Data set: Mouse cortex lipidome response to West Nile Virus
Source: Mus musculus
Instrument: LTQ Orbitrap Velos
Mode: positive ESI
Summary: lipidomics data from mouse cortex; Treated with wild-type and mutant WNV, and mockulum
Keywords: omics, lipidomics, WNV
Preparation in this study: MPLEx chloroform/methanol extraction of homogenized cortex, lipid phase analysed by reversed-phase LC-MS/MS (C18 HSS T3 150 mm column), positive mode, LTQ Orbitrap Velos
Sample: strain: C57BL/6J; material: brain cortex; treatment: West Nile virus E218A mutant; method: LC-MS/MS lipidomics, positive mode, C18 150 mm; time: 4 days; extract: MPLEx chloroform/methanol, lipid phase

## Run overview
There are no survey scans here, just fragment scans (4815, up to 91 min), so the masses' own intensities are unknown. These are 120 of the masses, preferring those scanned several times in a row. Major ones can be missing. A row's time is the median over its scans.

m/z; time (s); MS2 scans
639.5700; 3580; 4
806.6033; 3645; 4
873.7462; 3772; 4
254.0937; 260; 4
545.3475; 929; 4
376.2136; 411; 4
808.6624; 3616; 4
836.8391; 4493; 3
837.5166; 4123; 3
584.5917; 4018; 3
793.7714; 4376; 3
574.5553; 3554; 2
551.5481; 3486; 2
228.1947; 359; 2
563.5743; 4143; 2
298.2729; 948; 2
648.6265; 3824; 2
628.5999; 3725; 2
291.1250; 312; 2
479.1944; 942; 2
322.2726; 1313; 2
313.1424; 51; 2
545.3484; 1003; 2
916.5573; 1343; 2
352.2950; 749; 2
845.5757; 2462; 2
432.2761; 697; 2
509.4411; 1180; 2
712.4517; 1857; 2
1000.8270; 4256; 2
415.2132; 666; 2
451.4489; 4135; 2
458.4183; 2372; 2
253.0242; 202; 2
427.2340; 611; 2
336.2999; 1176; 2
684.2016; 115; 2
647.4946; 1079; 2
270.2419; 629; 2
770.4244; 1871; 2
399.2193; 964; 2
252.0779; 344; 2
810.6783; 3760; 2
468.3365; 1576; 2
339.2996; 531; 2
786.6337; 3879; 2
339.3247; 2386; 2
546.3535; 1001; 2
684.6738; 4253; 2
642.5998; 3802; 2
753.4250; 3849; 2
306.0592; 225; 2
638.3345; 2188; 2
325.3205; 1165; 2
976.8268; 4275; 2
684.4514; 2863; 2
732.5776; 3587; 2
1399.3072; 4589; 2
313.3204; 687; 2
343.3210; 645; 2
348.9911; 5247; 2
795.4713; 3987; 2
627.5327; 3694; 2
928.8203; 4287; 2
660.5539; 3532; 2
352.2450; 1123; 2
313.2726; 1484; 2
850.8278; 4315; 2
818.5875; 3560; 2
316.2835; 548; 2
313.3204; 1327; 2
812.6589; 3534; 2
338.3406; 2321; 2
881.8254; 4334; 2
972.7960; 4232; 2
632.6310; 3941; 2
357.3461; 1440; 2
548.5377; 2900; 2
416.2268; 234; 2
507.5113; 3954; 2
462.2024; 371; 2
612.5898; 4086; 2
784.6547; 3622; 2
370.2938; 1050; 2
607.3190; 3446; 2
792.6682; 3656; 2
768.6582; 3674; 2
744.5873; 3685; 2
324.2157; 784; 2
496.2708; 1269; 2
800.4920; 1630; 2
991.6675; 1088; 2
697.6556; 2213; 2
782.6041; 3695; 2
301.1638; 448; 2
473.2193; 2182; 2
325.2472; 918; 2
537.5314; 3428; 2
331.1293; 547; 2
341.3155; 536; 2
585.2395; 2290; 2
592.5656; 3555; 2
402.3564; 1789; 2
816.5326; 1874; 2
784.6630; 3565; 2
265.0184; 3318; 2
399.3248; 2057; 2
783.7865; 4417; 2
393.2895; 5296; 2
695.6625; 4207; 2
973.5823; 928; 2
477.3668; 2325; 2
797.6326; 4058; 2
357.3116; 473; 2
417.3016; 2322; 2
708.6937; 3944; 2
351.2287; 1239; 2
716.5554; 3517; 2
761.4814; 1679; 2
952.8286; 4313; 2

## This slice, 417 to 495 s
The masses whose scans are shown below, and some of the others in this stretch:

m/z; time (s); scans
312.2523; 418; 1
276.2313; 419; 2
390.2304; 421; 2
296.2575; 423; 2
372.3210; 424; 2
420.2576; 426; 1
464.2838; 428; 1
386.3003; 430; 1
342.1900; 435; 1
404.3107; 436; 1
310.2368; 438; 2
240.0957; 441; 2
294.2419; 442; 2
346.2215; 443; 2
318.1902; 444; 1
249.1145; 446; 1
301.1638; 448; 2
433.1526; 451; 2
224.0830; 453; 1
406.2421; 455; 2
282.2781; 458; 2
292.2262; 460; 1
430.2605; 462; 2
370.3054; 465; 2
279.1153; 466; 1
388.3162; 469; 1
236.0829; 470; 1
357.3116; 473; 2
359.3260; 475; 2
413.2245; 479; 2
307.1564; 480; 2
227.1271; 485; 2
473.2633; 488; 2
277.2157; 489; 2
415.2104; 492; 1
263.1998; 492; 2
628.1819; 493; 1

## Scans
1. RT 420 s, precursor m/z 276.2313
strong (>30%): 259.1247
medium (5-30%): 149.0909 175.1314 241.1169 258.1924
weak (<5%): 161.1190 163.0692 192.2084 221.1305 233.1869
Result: The ion is C18H30NO+. A better scan would help confirm this. Some main peaks are unassigned, so the spectrum may be mixed.

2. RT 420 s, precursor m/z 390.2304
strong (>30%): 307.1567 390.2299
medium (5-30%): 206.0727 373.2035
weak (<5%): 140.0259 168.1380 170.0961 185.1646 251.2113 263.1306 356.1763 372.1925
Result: Low-mass fragments fit 170.0961 C12H12N+. Candidate ion formulas, none certain: C22H33ClN3O+, score 0.28. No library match.

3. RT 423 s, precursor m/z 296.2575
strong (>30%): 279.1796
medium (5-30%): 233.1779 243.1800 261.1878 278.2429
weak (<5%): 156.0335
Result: The ion is C18H34NO2+. A better scan would help confirm this. Some main peaks are unassigned, so the spectrum may be mixed.

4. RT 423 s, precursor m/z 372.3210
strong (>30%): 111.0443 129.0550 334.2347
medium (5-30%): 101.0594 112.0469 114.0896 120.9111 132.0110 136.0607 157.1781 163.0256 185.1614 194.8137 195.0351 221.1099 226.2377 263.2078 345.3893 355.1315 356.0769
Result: Low-mass fragments fit 129.0550 C6H9O3+, 111.0443 C6H7O2+, 101.0594 C5H9O2+. Formula: undetermined. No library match.

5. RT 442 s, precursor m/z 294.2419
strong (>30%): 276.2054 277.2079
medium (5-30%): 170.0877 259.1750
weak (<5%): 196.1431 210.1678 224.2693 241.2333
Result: The ion is C18H32NO2+. A better scan would help confirm this. Some main peaks are unassigned, so the spectrum may be mixed.

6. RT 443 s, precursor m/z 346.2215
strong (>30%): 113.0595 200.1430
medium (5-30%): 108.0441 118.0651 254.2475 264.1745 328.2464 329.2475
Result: Candidate ion formulas, none certain: C17H32NO6+, score 0.68. Assuming C17H32NO6+: fragment formulas: 200.1430 C14H18N+, 118.0651 C8H8N+, 113.0595 C6H9O2+, 108.0441 C6H6NO+. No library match.

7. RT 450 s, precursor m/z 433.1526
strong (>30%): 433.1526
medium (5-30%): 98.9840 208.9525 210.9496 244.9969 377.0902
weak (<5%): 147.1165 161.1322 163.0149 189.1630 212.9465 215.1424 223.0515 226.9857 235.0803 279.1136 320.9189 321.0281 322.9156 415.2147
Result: Losses from the precursor: C4H8 to 377.0902. Low-mass fragments fit 147.1165 C11H15+. Formula: undetermined. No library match.

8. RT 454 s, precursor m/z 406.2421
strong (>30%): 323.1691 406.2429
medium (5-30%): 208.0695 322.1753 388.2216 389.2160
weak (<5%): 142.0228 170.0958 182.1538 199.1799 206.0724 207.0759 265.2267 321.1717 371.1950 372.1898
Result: Losses from the precursor: NH3 to 389.2160. Low-mass fragments fit 170.0958 C12H12N+. Formula: undetermined. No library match.

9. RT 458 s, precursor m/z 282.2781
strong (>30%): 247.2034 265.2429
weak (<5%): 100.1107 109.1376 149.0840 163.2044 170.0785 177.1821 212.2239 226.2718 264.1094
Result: Tentative composition C18H36NO+. A better scan would help confirm this. Some main peaks are unassigned, so the spectrum may be mixed.

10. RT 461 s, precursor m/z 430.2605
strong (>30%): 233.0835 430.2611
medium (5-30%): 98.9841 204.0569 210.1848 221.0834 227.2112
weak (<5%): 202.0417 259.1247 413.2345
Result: Candidate ion formulas, none certain: C25H37ClN3O+, score 0.46. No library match.

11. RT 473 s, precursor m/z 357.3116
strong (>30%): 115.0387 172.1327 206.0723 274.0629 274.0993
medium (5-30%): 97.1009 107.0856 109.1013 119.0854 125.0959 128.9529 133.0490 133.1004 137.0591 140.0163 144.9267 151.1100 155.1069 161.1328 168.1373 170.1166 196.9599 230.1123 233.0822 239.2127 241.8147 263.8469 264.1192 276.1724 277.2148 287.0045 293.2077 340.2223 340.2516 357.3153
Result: Low-mass fragments fit 155.1069 C9H15O2+, 133.1004 C10H13+, 125.0959 C8H13O+, 119.0854 C9H11+, 115.0387 C5H7O3+, 109.1013 C8H13+, 107.0856 C8H11+, 97.1009 C7H13+. Formula: undetermined. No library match.

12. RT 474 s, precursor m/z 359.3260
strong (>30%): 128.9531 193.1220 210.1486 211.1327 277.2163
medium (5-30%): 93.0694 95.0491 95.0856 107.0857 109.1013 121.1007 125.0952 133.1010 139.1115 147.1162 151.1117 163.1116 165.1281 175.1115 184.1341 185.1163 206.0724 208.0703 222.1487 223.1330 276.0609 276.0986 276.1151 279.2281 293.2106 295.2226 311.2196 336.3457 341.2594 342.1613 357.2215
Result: Low-mass fragments fit 151.1117 C10H15O+, 147.1162 C11H15+, 139.1115 C9H15O+, 133.1010 C10H13+, 121.1007 C9H13+, 109.1013 C8H13+, 107.0857 C8H11+, 95.0856 C7H11+, 95.0491 C6H7O+, 93.0694 C7H9+. Formula: undetermined. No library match.

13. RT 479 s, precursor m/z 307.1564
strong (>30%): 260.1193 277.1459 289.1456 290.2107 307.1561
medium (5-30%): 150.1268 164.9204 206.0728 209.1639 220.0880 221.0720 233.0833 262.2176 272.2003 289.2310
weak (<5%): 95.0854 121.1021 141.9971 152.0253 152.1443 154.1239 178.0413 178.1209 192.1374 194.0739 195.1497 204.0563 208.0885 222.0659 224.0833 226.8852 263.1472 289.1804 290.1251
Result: Tentative composition C17H24ClN2O+. (p = 0.60).
Assigned peaks: 307.1561 C17H24ClN2O+ precursor; 289.1456 C17H22ClN2+ (H2O lost); 277.1459 C16H22ClN2+ (CH2O lost); 260.1193 C16H19ClN+ (CH5NO lost); 233.0833 C13H14ClN2+ (C4H10O lost); 224.0833 C12H15ClNO+ (C5H9N lost); 221.0720 C13H14ClO+ (C4H10N2 lost); 220.0880 C13H15ClN+ (C4H9NO lost); 209.1639 C12H21N2O+ (C5H3Cl lost); 208.0885 C12H15ClN+ (C5H9NO lost); 206.0728 C12H13ClN+; 204.0563 C12H11ClN+; 195.1497 C11H19N2O+; 150.1268 C10H16N+

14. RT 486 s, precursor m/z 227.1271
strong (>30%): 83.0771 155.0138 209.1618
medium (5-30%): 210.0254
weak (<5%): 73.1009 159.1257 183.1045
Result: Tentative composition C12H19O4+. A better scan would help confirm this. Some main peaks are unassigned, so the spectrum may be mixed.

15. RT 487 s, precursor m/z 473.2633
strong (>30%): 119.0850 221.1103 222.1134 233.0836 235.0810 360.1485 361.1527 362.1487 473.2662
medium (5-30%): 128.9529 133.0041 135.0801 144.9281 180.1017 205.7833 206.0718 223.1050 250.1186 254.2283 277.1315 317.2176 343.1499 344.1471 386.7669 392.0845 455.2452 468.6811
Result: Low-mass fragments fit 135.0801 C9H11O+, 119.0850 C9H11+. Formula: undetermined. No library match.

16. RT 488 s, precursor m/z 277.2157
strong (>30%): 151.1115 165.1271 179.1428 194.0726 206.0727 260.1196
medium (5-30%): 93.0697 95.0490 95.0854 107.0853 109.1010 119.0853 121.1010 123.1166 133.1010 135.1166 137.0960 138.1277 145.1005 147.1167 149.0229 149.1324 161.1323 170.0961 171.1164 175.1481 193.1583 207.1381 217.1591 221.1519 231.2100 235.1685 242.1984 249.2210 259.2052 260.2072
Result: Losses from the precursor: H2O to 259.2052, CO to 249.2210, CH2O2 to 231.2100. Low-mass fragments fit 165.1271 C11H17O+, 161.1323 C12H17+, 151.1115 C10H15O+, 149.1324 C11H17+, 147.1167 C11H15+, 145.1005 C11H13+, 137.0960 C9H13O+, 135.1166 C10H15+, 133.1010 C10H13+, 123.1166 C9H15+, 121.1010 C9H13+, 119.0853 C9H11+, 109.1010 C8H13+, 107.0853 C8H11+, 95.0854 C7H11+, 95.0490 C6H7O+, 93.0697 C7H9+. Formula: undetermined. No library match.

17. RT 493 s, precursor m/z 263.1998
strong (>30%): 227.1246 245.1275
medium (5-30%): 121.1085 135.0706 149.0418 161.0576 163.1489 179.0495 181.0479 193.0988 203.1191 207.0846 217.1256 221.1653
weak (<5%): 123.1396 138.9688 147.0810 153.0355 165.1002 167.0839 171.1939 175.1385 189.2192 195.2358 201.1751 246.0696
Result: The ion is C17H27O2+. A better scan would help confirm this. Some main peaks are unassigned, so the spectrum may be mixed.

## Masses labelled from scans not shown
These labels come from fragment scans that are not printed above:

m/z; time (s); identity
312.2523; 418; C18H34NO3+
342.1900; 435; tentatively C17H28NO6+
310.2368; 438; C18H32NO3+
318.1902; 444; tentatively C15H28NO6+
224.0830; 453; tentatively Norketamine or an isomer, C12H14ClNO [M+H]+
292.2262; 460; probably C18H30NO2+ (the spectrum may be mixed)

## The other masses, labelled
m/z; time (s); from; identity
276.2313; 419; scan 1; probably C18H30NO+ (the spectrum may be mixed)
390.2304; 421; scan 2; unassigned
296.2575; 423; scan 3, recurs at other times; probably C18H34NO2+ (the spectrum may be mixed) (perhaps background, or a peak's tail)
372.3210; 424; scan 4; unassigned
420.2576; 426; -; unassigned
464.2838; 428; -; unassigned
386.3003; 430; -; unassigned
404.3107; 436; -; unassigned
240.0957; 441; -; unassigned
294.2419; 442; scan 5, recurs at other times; probably C18H32NO2+ (the spectrum may be mixed) (perhaps background, or a peak's tail)
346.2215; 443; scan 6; unassigned
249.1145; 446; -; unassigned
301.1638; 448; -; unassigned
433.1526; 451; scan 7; unassigned
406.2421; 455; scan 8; unassigned
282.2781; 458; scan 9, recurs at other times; tentatively C18H36NO+ (the spectrum may be mixed) (perhaps background, or a peak's tail)
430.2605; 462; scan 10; unassigned
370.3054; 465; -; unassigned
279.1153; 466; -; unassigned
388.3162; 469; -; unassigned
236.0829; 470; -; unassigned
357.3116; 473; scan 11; unassigned
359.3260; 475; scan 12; unassigned
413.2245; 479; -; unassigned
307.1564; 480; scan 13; tentatively C17H24ClN2O+
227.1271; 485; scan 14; tentatively C12H19O4+ (the spectrum may be mixed)
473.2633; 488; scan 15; unassigned
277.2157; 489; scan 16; unassigned
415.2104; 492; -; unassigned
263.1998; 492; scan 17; probably C17H27O2+ (the spectrum may be mixed)
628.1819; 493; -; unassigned